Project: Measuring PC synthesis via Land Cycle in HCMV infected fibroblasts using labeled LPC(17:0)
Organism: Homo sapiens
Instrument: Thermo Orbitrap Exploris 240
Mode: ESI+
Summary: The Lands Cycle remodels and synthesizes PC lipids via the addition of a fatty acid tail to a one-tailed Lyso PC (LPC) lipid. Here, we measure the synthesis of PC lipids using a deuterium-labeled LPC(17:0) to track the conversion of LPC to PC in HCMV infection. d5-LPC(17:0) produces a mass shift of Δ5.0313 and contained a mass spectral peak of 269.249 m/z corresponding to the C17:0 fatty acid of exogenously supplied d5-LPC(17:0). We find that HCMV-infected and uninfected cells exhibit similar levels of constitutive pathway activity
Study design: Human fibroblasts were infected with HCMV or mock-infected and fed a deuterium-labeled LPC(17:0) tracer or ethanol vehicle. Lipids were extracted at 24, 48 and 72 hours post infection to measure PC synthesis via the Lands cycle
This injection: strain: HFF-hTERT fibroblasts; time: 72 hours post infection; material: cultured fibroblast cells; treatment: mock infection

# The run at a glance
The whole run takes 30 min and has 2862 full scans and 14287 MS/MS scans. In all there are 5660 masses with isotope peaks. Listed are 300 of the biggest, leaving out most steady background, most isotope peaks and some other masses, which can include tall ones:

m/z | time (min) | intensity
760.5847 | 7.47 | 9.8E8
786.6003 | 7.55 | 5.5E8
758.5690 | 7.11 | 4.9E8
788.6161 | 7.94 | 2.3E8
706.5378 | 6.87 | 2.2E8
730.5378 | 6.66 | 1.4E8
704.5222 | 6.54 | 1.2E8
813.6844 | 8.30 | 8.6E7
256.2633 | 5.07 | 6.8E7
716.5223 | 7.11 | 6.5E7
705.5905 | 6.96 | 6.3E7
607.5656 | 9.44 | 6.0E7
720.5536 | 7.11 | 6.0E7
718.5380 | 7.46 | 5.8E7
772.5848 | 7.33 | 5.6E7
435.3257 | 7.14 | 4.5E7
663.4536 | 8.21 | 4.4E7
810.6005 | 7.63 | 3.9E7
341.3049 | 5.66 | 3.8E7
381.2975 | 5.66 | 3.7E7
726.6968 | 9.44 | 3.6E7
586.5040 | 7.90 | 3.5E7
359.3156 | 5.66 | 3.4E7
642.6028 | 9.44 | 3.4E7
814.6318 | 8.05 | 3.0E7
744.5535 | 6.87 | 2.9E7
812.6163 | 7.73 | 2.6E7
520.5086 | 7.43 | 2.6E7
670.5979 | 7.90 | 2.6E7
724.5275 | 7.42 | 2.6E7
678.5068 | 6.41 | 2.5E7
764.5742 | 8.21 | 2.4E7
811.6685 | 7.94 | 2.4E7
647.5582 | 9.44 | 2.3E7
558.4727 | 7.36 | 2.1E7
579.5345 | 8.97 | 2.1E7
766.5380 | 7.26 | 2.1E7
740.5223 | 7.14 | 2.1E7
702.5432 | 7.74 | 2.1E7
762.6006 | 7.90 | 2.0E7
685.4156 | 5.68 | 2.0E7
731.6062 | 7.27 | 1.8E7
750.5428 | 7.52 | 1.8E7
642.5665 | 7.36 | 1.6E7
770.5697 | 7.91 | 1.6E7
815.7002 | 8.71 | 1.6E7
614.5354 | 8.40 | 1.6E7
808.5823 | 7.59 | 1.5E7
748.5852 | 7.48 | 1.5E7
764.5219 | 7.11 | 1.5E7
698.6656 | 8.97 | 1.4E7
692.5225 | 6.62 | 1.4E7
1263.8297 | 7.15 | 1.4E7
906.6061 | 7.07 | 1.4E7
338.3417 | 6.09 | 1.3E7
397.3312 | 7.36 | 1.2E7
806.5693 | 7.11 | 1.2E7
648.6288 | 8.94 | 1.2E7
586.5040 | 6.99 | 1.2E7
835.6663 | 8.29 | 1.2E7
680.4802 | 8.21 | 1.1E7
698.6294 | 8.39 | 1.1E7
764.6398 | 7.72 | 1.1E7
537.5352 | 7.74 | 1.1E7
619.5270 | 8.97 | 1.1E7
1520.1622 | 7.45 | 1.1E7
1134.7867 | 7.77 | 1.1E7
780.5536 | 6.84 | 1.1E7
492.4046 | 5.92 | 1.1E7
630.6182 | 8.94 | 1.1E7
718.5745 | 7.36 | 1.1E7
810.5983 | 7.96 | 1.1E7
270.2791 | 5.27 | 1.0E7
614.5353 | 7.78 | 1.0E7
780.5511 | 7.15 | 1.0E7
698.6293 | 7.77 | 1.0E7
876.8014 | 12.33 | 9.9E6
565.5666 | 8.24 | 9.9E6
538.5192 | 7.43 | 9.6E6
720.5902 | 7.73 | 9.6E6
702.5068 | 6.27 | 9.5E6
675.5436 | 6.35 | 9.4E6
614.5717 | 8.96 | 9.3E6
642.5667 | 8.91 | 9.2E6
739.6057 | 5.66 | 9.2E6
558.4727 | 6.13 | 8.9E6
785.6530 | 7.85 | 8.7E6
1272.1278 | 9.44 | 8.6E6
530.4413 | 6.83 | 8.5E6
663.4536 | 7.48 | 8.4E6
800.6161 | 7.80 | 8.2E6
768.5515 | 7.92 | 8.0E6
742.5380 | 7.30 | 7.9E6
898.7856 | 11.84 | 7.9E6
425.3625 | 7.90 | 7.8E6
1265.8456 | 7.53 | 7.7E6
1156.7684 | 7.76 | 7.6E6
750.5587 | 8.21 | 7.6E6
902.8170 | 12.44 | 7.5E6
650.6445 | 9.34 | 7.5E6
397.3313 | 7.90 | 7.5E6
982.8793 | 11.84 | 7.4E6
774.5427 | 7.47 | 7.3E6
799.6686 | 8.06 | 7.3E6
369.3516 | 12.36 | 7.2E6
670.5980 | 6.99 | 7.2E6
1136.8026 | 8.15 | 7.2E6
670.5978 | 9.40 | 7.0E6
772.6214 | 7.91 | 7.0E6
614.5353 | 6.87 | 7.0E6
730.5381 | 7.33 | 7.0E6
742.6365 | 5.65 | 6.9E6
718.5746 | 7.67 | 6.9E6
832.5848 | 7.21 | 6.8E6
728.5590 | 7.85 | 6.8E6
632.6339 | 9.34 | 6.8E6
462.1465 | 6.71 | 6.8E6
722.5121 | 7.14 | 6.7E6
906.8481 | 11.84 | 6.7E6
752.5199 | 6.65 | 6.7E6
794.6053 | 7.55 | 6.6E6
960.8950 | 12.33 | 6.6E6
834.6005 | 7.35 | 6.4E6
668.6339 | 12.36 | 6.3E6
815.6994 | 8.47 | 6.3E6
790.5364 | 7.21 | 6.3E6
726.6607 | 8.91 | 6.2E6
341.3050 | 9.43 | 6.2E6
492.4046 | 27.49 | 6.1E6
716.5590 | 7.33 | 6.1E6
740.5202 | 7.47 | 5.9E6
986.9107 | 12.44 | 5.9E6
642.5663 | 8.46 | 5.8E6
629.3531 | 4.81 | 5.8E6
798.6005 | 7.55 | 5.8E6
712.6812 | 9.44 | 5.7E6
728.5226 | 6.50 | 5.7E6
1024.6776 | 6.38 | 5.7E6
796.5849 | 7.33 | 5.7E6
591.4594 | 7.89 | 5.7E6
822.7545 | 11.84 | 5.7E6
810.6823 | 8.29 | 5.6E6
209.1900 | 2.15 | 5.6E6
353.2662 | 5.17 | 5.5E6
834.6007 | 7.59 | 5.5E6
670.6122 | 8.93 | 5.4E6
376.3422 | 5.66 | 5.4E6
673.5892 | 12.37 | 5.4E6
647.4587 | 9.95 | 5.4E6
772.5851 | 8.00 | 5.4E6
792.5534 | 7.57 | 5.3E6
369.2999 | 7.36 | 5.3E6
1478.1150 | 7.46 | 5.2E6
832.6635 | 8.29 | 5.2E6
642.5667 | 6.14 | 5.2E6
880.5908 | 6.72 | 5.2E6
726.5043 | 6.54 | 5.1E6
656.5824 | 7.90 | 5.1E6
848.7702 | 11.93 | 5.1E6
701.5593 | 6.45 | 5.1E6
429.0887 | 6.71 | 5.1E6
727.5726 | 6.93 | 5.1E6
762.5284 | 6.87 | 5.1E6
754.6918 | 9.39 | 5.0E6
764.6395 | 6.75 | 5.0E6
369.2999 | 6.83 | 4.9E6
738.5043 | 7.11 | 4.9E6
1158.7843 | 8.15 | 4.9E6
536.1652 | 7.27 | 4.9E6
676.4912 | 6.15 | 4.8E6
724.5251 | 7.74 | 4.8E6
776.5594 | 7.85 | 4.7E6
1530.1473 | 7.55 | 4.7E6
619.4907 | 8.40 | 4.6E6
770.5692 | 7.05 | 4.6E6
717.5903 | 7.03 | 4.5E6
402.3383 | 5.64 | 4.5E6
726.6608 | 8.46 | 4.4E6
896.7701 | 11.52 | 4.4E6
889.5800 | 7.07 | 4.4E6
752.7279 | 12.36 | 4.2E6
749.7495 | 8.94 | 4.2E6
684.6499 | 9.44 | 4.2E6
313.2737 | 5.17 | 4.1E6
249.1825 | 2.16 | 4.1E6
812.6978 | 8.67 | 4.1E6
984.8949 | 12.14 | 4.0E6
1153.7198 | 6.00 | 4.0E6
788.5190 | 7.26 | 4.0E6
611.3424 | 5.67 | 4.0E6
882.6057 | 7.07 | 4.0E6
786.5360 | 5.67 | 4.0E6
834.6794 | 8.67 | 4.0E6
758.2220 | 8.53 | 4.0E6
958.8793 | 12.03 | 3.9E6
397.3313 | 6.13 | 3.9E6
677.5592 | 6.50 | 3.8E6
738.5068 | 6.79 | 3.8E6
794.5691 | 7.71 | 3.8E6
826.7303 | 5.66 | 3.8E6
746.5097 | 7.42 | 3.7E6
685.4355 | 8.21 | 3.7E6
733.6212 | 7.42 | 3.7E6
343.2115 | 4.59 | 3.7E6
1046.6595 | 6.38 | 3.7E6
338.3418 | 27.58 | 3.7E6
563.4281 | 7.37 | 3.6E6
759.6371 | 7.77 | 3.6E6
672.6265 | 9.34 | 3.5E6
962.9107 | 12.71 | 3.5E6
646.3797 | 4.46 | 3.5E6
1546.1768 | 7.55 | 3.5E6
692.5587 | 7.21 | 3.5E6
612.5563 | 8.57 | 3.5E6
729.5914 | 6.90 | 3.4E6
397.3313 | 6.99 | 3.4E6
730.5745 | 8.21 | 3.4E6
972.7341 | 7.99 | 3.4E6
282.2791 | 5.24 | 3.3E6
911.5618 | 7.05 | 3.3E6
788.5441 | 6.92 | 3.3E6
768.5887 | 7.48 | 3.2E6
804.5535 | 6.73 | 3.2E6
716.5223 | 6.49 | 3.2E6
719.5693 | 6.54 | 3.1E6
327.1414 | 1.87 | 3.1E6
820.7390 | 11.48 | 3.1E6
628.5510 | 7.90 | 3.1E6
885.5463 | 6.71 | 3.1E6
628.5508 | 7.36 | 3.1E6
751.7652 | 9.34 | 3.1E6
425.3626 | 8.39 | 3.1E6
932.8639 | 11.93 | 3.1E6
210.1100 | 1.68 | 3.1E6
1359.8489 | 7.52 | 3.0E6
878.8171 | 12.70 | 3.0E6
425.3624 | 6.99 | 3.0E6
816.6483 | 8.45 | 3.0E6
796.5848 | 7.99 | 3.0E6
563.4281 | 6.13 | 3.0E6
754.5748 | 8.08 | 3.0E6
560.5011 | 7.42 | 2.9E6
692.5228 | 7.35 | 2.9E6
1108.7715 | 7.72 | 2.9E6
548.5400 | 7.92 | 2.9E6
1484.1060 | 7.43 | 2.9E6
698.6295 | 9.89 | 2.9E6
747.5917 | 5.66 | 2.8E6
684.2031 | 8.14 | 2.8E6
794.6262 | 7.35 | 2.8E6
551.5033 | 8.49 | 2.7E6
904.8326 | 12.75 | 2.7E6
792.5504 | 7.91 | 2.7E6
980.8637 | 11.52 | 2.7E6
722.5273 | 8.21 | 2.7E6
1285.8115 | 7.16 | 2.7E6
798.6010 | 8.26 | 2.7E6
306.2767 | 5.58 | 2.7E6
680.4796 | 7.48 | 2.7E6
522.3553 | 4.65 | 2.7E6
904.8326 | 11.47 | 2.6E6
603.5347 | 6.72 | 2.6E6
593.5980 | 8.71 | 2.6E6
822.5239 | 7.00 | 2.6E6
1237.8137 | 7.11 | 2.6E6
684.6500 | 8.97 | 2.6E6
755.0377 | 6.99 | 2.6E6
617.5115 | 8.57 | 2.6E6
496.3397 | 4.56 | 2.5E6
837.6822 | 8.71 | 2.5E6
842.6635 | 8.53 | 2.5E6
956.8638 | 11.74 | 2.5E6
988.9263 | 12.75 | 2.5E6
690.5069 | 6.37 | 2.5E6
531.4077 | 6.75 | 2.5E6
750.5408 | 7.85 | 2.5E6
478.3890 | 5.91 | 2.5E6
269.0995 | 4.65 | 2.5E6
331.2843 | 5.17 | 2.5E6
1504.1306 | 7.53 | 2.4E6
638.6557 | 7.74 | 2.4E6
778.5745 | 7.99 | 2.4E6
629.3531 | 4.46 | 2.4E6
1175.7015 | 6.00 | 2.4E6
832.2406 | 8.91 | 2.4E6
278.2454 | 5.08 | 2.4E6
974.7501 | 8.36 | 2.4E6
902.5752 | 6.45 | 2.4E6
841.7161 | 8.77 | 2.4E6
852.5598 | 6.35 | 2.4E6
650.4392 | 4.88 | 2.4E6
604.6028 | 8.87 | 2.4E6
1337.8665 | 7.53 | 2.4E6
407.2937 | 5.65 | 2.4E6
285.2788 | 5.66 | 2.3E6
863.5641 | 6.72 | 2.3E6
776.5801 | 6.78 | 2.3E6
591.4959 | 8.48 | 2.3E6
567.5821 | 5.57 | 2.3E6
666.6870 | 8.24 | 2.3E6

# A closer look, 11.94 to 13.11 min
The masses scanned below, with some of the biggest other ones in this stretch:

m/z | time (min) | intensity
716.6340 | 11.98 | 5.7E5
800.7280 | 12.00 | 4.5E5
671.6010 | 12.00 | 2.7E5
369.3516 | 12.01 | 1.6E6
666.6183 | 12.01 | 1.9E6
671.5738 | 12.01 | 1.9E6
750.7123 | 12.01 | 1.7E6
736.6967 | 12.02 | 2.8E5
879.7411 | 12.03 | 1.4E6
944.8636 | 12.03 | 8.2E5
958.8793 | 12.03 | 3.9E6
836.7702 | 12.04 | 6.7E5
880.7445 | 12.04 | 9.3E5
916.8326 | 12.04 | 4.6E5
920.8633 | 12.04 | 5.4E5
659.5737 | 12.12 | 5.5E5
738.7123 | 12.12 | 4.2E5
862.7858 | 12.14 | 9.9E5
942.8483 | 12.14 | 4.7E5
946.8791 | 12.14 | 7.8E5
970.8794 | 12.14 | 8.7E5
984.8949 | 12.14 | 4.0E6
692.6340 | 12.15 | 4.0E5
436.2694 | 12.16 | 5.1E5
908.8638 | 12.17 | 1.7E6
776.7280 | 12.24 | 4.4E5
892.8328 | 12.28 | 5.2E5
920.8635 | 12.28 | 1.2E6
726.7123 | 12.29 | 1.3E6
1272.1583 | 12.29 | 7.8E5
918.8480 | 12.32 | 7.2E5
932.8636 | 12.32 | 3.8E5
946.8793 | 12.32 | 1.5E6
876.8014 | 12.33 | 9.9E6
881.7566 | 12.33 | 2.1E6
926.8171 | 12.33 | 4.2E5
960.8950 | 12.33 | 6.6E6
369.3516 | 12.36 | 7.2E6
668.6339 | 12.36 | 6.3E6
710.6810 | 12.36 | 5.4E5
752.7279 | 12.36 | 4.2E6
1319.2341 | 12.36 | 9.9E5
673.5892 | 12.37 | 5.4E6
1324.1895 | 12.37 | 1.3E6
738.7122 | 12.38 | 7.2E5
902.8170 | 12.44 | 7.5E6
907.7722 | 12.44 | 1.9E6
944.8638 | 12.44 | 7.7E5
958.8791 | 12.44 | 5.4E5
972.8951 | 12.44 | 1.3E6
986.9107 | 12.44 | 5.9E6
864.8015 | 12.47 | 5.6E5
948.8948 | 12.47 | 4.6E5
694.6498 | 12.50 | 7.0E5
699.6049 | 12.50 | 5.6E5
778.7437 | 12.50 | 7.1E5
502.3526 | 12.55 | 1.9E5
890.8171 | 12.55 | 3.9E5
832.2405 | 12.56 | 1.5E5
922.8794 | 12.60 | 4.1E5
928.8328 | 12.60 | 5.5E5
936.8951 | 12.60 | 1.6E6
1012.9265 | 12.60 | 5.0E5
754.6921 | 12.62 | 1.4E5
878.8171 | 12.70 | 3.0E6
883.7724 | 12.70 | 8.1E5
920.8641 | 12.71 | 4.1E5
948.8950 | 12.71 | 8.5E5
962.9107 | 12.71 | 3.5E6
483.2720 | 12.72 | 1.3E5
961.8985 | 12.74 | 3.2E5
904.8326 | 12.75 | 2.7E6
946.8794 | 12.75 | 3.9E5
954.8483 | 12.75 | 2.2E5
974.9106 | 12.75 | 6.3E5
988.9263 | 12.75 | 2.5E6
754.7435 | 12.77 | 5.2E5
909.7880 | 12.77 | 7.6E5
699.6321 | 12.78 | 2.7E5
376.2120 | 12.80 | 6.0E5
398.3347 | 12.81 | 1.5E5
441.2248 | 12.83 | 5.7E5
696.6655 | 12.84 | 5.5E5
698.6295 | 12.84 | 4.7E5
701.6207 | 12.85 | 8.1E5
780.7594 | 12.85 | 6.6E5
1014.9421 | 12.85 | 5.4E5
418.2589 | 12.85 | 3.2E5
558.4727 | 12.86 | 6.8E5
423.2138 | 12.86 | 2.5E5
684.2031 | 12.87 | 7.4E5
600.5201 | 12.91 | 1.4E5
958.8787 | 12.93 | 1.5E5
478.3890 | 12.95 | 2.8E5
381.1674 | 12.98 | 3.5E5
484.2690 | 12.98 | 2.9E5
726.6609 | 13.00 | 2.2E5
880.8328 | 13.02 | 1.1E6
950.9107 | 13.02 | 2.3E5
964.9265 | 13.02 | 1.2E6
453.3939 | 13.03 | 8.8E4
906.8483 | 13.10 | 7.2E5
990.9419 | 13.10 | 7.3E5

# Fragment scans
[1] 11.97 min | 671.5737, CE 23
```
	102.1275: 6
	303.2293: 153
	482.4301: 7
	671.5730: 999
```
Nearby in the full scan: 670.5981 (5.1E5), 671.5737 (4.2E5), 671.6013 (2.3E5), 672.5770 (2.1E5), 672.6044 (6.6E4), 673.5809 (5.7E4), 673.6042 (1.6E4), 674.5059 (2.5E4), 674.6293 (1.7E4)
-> A weak lead: CE 18:2, C45H76O2, [M+Na]+. Another ion of the same compound would help confirm this. Confidence 0.66.
Assigned peaks: 303.2293: C18H32NaO2+; 671.5730: C45H76NaO2+ (precursor)

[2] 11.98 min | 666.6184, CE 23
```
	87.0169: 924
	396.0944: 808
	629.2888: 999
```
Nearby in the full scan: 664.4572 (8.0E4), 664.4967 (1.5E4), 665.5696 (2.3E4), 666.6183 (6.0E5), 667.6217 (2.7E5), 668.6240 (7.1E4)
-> Comes out with scan 1, and together they fit one molecule, C45H76O2, as [M+Na]+ there and [M+NH4]+ here. So this ion is probably C45H80NO2+.

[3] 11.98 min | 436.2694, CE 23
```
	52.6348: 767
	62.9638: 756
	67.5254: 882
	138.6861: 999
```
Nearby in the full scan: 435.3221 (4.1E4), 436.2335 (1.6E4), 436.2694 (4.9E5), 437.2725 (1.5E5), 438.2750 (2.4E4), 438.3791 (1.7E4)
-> Best ion formula, uncertain: C24H38NO6+. A better scan would help confirm this. Much of the strong signal is not assigned to this ion.

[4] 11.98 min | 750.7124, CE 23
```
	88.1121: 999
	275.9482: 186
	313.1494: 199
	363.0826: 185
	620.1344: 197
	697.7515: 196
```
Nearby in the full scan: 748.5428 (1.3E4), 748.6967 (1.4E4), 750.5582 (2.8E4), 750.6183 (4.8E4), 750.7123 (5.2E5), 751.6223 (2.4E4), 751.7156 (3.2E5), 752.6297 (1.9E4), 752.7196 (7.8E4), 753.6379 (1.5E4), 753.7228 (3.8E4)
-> Best ion formula, uncertain: C51H92NO2+. Confidence 0.57.

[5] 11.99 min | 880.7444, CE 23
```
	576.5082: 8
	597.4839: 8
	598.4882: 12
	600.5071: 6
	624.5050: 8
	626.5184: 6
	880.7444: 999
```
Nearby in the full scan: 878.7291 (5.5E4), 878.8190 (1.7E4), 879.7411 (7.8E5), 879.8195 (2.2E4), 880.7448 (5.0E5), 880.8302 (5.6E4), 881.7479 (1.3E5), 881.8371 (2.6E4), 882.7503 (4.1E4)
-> Best ion formula, uncertain: C55H100NaO6+. The selected precursor is its M+1 isotope peak.

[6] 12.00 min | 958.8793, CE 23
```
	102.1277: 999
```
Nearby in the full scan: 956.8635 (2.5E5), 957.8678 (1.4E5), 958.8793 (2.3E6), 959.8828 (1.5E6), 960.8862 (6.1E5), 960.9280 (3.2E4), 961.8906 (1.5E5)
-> Best ion formula, uncertain: C61H116NO6+. Confidence 0.67.

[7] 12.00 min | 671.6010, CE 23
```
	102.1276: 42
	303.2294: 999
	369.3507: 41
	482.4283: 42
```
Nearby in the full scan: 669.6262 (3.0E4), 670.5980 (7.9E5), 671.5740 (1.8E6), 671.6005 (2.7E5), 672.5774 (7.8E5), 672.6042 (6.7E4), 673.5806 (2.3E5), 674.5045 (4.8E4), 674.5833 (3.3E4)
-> Ion formula C40H80NO6+; adduct and structure open. The selected precursor is its M+1 isotope peak. The spectrum may be mixed.

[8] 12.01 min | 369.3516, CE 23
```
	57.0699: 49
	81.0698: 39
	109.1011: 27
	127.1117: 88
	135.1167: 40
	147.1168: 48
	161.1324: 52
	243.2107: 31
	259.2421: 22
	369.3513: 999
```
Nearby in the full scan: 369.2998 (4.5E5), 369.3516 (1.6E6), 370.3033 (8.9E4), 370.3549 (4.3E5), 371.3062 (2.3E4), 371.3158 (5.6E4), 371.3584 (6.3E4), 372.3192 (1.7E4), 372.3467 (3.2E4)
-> Ion formula C27H45+; adduct and structure open. Confidence 1.00.
Assigned peaks: 57.0699: C4H9+; 81.0698: C6H9+; 109.1011: C8H13+; 135.1167: C10H15+; 147.1168: C11H15+; 161.1324: C12H17+; 243.2107: C18H27+; 259.2421: C19H31+; 369.3513: C27H45+ (precursor)

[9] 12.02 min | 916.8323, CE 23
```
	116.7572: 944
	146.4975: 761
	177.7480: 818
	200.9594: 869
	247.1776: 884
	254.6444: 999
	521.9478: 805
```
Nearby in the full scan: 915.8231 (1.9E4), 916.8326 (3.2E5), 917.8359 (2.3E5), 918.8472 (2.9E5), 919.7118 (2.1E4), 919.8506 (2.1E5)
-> Best ion formula, uncertain: C58H110NO6+. Much of the strong signal is not assigned to this ion.

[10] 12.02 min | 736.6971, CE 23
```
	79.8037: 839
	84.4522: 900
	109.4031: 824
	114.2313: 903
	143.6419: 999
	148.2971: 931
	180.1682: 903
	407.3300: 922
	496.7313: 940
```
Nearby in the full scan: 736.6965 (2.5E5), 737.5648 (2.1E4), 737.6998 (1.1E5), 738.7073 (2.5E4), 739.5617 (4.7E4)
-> Best ion formula, uncertain: C50H90NO2+. A better scan would help confirm this. Much of the strong signal is not assigned to this ion.

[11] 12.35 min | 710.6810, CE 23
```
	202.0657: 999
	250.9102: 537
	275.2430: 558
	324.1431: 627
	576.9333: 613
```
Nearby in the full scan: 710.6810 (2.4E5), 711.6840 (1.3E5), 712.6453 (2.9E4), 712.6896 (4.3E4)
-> Best ion formula, uncertain: C48H88NO2+. Much of the strong signal is not assigned to this ion.

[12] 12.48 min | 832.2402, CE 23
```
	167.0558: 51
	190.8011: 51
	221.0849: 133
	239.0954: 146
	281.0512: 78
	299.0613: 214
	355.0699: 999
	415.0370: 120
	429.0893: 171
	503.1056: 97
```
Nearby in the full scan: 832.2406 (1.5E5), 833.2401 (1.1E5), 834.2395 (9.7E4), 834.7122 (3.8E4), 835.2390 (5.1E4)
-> Likely siloxane background ion. Confidence 0.95.

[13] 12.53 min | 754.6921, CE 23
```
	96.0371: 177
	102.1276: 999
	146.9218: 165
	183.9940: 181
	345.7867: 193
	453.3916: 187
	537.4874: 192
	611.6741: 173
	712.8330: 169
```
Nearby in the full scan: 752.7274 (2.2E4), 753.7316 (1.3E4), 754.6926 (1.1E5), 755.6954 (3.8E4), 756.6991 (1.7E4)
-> Ion formula C46H92NO6+; adduct and structure open.

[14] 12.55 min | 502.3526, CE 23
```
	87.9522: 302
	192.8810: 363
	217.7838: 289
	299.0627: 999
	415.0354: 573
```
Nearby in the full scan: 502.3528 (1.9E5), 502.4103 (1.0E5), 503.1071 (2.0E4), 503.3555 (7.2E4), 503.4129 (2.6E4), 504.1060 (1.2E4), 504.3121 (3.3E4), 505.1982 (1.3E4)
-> Likely siloxane background ion. A better scan would help confirm this. Confidence 0.93.

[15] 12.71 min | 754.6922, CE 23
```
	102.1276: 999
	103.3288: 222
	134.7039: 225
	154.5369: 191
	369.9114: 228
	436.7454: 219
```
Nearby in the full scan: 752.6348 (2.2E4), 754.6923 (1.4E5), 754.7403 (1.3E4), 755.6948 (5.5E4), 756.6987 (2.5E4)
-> Best ion formula, uncertain: C46H92NO6+. Much of the strong signal is not assigned to this ion.

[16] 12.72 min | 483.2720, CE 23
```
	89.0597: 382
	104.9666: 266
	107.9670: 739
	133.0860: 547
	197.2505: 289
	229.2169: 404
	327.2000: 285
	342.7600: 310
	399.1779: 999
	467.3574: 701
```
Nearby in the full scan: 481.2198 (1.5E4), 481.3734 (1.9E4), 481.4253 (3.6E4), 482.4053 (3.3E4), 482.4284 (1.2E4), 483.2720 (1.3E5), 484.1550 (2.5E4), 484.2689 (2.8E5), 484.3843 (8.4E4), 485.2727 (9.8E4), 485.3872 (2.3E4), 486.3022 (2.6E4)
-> No confident match or formula.

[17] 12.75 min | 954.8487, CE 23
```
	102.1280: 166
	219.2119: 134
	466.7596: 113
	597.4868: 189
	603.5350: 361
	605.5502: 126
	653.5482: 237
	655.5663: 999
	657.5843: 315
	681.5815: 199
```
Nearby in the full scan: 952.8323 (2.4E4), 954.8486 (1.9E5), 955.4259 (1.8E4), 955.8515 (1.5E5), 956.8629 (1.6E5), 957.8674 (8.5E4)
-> Ion formula C61H112NO6+; adduct and structure open. Confidence 0.99. Class: Glycerolipids.
Assigned peaks: 597.4868: C39H65O4+; 603.5350: C39H71O4+; 605.5502: C39H73O4+; 653.5482: C43H73O4+; 655.5663: C43H75O4+; 681.5815: C45H77O4+

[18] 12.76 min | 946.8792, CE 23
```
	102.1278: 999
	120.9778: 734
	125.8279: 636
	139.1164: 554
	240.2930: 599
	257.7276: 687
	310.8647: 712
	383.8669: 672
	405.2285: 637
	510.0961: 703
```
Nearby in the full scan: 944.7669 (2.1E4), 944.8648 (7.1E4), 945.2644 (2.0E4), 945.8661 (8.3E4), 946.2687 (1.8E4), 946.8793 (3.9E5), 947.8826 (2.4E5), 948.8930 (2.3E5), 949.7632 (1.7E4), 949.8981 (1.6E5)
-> Best ion formula, uncertain: C60H116NO6+. Much of the strong signal is not assigned to this ion.

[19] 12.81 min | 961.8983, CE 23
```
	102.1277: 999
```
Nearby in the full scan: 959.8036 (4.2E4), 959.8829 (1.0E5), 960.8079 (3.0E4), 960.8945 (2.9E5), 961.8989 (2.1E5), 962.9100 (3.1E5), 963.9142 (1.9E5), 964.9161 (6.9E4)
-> Best ion formula, uncertain: C61H118NO6+. The selected precursor is its M+1 isotope peak. Confidence 0.81.

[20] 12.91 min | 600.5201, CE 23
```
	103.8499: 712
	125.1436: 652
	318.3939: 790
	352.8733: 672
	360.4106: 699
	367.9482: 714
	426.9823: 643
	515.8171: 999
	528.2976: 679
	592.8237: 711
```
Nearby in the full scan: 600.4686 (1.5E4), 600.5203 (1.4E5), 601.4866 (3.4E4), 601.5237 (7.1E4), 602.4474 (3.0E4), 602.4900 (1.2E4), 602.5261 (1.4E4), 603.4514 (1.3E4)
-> Likely inorganic or metal-containing ion. Confidence 0.65.

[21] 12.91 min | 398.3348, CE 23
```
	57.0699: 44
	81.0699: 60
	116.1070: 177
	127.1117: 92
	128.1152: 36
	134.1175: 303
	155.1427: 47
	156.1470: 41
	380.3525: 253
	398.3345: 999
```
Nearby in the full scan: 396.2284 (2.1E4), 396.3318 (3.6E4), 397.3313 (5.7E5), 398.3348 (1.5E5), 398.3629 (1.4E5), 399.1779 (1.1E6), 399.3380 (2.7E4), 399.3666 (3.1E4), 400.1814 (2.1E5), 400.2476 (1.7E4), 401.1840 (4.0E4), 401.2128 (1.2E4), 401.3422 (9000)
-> Ion formula C24H45O4+; adduct and structure open. The selected precursor is its M+1 isotope peak.

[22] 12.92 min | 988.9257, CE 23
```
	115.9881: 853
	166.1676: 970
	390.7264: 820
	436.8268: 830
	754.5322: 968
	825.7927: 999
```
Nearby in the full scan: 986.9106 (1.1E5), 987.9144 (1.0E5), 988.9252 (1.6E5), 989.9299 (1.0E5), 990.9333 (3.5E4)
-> Best ion formula, uncertain: C63H122NO6+. Much of the strong signal is not assigned to this ion.

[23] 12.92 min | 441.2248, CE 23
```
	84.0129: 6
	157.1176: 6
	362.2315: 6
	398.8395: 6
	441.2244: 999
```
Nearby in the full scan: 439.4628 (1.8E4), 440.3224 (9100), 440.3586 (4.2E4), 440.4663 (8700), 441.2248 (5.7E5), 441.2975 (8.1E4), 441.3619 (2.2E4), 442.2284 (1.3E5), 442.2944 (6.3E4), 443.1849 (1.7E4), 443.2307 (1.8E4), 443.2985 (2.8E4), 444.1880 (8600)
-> Best ion formula, uncertain: C24H34NaO6+. Another ion of the same compound would help confirm this.

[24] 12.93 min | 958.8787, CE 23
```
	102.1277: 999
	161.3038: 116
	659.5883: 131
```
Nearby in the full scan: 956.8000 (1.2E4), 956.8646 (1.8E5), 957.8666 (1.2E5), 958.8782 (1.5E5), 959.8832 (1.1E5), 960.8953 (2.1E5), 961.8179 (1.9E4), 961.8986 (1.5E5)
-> Best ion formula, uncertain: C61H116NO6+. A better scan would help confirm this. Confidence 0.79.

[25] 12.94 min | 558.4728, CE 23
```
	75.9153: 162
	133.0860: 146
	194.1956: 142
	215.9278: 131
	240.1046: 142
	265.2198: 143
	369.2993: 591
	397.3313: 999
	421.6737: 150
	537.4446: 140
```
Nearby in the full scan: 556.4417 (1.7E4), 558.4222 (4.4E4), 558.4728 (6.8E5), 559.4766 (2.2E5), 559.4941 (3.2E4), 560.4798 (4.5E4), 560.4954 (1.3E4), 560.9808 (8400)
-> Likely formula C32H60O6 ([M+NH4]+, ion C32H64NO6+). A better scan would help confirm this. Confidence 0.93.
Candidates for C32H60O6 [M+NH4]+, with the chance of each: 2,2-bis(octanoyloxymethyl)butyl decanoate, CCCCCCCCCC(=O)OCC(CC)(COC(=O)CCCCCCC)COC(=O)CCCCCCC 0.07; none of these 0.93
Assigned peaks: 369.2993: C22H41O4+; 397.3313: C24H45O4+

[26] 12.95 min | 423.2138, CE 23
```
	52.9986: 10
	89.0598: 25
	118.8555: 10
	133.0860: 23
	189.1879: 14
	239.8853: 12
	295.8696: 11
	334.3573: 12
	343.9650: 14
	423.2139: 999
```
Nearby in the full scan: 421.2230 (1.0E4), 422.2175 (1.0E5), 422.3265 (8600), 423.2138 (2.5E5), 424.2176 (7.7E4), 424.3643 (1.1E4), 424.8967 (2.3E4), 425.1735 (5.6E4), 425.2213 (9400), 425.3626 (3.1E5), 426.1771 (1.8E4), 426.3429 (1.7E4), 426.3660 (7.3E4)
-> Best ion formula, uncertain: C24H32NaO5+. Another ion of the same compound would help confirm this.

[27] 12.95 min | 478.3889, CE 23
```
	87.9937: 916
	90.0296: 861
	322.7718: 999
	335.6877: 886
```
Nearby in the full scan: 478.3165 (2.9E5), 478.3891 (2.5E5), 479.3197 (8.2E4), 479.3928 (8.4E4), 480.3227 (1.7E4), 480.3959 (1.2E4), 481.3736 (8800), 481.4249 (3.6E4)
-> Best ion formula, uncertain: C29H52NO4+. A better scan would help confirm this. Much of the strong signal is not assigned to this ion. The spectrum may be mixed.

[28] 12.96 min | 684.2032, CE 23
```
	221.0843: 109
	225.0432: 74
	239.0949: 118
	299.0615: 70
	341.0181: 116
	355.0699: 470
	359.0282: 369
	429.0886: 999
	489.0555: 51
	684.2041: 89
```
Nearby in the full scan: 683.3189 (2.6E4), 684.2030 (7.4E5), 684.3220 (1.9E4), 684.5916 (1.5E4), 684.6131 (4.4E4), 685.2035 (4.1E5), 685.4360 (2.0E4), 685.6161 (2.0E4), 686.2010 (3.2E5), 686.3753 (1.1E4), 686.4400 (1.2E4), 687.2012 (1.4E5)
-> Likely siloxane background ion. Confidence 0.95.

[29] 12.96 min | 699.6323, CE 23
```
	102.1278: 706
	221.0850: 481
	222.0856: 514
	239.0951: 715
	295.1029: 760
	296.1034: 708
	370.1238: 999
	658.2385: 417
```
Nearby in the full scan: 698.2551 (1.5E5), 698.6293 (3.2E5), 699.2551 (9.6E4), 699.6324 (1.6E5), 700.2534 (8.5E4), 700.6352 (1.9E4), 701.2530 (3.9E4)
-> Ion formula C42H84NO6+; adduct and structure open. The selected precursor is its M+1 isotope peak. The spectrum may be mixed.

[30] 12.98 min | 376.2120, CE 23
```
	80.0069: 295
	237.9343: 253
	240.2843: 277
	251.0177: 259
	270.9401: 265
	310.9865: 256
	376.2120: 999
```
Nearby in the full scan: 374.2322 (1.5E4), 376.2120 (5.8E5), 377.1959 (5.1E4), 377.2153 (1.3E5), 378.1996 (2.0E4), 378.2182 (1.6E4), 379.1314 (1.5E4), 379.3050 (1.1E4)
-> Best ion formula, uncertain: C21H30NO5+. A better scan would help confirm this. Much of the strong signal is not assigned to this ion.

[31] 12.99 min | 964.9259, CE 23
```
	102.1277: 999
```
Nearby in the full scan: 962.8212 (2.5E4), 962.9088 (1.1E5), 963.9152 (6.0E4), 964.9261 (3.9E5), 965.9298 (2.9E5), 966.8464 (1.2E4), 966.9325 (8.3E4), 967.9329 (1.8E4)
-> Best ion formula, uncertain: C61H122NO6+. Confidence 0.78. Class: Glycerolipids. A better scan would help confirm this.

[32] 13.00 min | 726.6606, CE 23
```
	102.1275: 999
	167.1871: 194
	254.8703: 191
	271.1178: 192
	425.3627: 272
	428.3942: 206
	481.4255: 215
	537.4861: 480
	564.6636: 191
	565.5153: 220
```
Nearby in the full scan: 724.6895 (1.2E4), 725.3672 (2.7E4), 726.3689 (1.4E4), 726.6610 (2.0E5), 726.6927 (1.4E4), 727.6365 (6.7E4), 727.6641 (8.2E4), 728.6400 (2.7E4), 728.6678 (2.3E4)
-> Best ion formula, uncertain: C44H88NO6+. Confidence 0.89. Class: Glycerolipids.
Assigned peaks: 425.3627: C26H49O4+; 481.4255: C30H57O4+; 537.4861: C34H65O4+

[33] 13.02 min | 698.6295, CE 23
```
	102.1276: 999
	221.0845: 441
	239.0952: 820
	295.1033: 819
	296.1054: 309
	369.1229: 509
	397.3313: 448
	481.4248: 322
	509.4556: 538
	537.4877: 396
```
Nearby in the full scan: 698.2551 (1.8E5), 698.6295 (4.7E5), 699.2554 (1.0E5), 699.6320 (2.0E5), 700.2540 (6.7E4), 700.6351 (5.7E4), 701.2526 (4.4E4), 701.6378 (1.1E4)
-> Ion formula C42H84NO6+; adduct and structure open.

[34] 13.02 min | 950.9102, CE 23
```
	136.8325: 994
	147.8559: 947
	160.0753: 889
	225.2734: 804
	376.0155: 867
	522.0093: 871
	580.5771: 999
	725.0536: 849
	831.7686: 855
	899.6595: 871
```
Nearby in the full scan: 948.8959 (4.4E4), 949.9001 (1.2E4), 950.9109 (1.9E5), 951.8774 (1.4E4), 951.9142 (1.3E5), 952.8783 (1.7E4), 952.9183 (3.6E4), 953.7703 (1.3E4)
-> Best ion formula, uncertain: C60H120NO6+. Much of the strong signal is not assigned to this ion.

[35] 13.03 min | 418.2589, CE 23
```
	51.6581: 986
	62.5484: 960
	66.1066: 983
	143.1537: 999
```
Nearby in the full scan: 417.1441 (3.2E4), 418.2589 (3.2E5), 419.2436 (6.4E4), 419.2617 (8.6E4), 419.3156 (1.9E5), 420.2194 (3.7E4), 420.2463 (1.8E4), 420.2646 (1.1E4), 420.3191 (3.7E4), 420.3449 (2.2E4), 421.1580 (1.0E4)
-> Best ion formula, uncertain: C24H36NO5+. A better scan would help confirm this. Much of the strong signal is not assigned to this ion.

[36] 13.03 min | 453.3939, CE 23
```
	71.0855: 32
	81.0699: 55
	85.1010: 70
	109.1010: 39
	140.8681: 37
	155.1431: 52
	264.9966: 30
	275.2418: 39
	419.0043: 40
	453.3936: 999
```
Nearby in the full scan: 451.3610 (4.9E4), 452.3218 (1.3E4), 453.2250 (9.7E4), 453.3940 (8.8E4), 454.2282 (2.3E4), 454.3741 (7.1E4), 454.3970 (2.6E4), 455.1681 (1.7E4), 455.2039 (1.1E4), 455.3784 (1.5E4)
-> Best ion formula, uncertain: C28H53O4+. Confidence 0.84. The spectrum may be mixed.
Candidates for C28H52O4 [M+H]+, with the chance of each: [2-(decanoyloxymethyl)cyclohexyl]methyl decanoate, CCCCCCCCCC(=O)OCC1CCCCC1COC(=O)CCCCCCCCC 0.07; 2,3-didodecylbut-2-enedioic acid, CCCCCCCCCCCCC(C(=O)O)=C(CCCCCCCCCCCC)C(=O)O 0.04; none of these 0.89
Assigned peaks: 71.0855: C5H11+; 81.0699: C6H9+; 85.1010: C6H13+; 109.1010: C8H13+; 155.1431: C10H19O+; 453.3936: C28H53O4+ (precursor)

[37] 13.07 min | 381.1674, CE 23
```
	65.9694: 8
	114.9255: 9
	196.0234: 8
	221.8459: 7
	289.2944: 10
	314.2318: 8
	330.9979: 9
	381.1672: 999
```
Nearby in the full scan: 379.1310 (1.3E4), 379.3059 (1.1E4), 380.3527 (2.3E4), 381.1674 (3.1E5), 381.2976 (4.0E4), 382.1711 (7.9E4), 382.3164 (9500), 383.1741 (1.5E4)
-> Best ion formula, uncertain: C21H26NaO5+. Another ion of the same compound would help confirm this.

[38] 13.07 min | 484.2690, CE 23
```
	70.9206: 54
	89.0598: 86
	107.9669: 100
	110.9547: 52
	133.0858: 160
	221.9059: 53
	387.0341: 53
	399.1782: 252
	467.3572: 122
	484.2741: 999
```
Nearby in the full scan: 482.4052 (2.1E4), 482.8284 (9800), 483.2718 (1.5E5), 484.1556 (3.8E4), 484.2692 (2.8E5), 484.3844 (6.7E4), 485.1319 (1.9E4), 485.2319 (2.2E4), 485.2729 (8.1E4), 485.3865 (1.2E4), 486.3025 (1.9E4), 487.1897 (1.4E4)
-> Not annotated.

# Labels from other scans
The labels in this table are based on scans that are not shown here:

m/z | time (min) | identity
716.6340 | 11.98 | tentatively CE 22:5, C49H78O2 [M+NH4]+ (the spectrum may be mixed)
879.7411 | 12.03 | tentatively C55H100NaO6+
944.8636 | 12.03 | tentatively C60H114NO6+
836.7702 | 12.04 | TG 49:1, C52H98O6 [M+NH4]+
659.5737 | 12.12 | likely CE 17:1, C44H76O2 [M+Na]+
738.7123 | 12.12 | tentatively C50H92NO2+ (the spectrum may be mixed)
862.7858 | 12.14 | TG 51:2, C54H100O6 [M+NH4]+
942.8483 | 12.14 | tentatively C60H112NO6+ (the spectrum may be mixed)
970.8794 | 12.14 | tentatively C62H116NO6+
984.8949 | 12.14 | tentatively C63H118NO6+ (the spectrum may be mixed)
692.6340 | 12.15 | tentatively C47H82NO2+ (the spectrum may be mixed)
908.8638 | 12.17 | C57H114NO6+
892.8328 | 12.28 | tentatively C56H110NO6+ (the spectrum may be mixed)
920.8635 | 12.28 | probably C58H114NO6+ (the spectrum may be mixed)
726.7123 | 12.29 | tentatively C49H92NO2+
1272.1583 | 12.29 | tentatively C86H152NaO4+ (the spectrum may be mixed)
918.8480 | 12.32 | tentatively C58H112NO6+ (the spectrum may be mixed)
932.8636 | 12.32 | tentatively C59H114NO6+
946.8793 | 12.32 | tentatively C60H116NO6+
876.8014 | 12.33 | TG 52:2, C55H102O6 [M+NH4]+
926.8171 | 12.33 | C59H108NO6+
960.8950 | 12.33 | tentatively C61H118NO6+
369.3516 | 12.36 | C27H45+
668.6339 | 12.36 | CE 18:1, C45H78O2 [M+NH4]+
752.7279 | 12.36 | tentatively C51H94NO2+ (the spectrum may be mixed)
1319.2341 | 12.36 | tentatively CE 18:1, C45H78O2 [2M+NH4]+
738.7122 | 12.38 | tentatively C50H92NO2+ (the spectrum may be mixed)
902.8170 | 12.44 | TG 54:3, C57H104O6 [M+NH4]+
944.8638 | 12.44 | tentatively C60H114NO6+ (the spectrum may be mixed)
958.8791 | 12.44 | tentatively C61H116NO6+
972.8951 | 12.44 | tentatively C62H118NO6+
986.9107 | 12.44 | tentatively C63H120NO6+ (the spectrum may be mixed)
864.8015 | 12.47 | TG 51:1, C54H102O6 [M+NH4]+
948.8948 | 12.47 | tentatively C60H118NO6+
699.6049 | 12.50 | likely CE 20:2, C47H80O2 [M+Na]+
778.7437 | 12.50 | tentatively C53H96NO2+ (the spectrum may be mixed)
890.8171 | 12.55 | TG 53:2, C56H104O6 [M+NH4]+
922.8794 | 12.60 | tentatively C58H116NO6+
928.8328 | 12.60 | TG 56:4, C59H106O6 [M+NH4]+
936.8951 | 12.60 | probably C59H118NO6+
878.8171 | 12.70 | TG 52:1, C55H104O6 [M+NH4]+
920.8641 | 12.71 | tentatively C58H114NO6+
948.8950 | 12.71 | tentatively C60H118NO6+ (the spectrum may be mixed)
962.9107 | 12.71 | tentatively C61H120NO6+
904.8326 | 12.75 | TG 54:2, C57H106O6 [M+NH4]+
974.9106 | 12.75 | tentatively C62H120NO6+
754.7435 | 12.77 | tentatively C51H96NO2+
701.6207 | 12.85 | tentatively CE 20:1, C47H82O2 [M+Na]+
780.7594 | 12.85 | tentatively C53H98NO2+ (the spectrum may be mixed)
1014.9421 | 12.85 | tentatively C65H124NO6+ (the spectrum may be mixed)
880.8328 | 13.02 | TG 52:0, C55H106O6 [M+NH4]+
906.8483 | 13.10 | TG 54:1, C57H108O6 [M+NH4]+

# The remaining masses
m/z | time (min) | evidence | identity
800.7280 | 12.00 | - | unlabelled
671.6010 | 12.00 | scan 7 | perhaps an isotope peak of C40H80NO6+
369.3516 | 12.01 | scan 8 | C27H45+
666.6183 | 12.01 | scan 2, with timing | probably [M+NH4]+ of the molecule that gives 671.5738 (tentatively CE 18:2)
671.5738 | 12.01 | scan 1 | tentatively CE 18:2, C45H76O2 [M+Na]+
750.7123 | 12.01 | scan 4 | tentatively C51H92NO2+
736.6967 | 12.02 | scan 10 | tentatively C50H90NO2+ (the spectrum may be mixed)
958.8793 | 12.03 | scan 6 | tentatively C61H116NO6+
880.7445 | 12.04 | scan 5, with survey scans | probably an isotope peak of 879.7411
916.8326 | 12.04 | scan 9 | tentatively C58H110NO6+ (the spectrum may be mixed)
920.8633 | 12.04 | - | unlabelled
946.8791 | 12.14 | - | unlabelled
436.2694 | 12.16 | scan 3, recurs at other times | tentatively C24H38NO6+ (the spectrum may be mixed) (perhaps background, or a peak's tail)
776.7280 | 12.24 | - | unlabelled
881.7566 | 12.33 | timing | probably [M+Na]+ of the molecule that gives 876.8014 (TG 52:2)
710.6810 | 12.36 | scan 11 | tentatively C48H88NO2+ (the spectrum may be mixed)
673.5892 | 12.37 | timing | probably [M+Na]+ of the molecule that gives 668.6339 (CE 18:1)
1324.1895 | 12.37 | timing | probably [2M+Na]+ of the molecule that gives 668.6339 (CE 18:1)
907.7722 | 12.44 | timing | probably [M+Na]+ of the molecule that gives 902.8170 (TG 54:3)
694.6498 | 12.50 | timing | probably [M+NH4]+ of the molecule that gives 699.6049 (likely CE 20:2)
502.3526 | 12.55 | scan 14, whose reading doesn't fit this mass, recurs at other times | unlabelled (perhaps background, or a peak's tail)
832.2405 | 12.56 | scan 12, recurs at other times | probably a siloxane background ion (perhaps background, or a peak's tail)
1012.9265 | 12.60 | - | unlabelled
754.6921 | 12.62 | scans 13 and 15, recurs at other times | probably C46H92NO6+ (perhaps background, or a peak's tail)
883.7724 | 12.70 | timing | probably [M+Na]+ of the molecule that gives 878.8171 (TG 52:1)
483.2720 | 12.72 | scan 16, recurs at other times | unlabelled (perhaps background, or a peak's tail)
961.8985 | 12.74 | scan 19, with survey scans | probably an isotope peak of 960.8947
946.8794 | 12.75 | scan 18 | tentatively C60H116NO6+ (the spectrum may be mixed)
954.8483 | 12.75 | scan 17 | C61H112NO6+
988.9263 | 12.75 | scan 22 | tentatively C63H122NO6+ (the spectrum may be mixed)
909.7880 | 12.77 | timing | probably [M+Na]+ of the molecule that gives 904.8326 (TG 54:2)
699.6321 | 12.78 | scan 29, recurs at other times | perhaps an isotope peak of C42H84NO6+ (perhaps background, or a peak's tail)
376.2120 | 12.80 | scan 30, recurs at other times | tentatively C21H30NO5+ (the spectrum may be mixed) (perhaps background, or a peak's tail)
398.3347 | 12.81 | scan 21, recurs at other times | perhaps an isotope peak of C24H45O4+ (perhaps background, or a peak's tail)
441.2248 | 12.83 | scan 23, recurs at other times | tentatively C24H34NaO6+ (perhaps background, or a peak's tail)
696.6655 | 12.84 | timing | probably [M+NH4]+ of the molecule that gives 701.6207 (tentatively CE 20:1)
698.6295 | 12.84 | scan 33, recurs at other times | probably C42H84NO6+ (perhaps background, or a peak's tail)
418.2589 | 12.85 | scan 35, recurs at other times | tentatively C24H36NO5+ (the spectrum may be mixed) (perhaps background, or a peak's tail)
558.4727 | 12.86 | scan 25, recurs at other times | probably C32H60O6 [M+NH4]+ (perhaps background, or a peak's tail)
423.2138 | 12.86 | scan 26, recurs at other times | tentatively C24H32NaO5+ (perhaps background, or a peak's tail)
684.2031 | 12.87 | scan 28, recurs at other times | probably a siloxane background ion (perhaps background, or a peak's tail)
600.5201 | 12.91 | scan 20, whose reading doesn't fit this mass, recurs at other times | unlabelled (perhaps background, or a peak's tail)
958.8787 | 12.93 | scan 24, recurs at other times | tentatively C61H116NO6+ (perhaps background, or a peak's tail)
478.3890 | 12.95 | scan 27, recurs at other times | tentatively C29H52NO4+ (the spectrum may be mixed) (perhaps background, or a peak's tail)
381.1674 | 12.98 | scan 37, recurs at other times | tentatively C21H26NaO5+ (perhaps background, or a peak's tail)
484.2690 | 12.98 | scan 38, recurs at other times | unlabelled (perhaps background, or a peak's tail)
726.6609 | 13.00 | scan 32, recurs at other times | tentatively C44H88NO6+ (perhaps background, or a peak's tail)
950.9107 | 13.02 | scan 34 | tentatively C60H120NO6+ (the spectrum may be mixed)
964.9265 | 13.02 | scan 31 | tentatively C61H122NO6+
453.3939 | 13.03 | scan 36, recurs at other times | tentatively C28H53O4+ (the spectrum may be mixed) (perhaps background, or a peak's tail)
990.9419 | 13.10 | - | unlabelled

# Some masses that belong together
- At 12.01 min, 2 masses probably come from one molecule, tentatively CE 18:2 (C45H76O2): 671.5738 [M+Na]+ and 666.6183 [M+NH4]+.
- At 12.33 min, 2 masses probably come from one molecule, TG 52:2 (C55H102O6): 876.8014 [M+NH4]+ and 881.7566 [M+Na]+.
- At 12.36 min, 3 masses probably come from one molecule, CE 18:1 (C45H78O2): 668.6339 [M+NH4]+, 673.5892 [M+Na]+ and 1324.1895 [2M+Na]+.
- At 12.44 min, 2 masses probably come from one molecule, TG 54:3 (C57H104O6): 902.8170 [M+NH4]+ and 907.7722 [M+Na]+.
- At 12.50 min, 2 masses probably come from one molecule, likely CE 20:2 (C47H80O2): 699.6049 [M+Na]+ and 694.6498 [M+NH4]+.
- At 12.70 min, 2 masses probably come from one molecule, TG 52:1 (C55H104O6): 878.8171 [M+NH4]+ and 883.7724 [M+Na]+.
- At 12.75 min, 2 masses probably come from one molecule, TG 54:2 (C57H106O6): 904.8326 [M+NH4]+ and 909.7880 [M+Na]+.
- At 12.85 min, 2 masses probably come from one molecule, tentatively CE 20:1 (C47H82O2): 701.6207 [M+Na]+ and 696.6655 [M+NH4]+.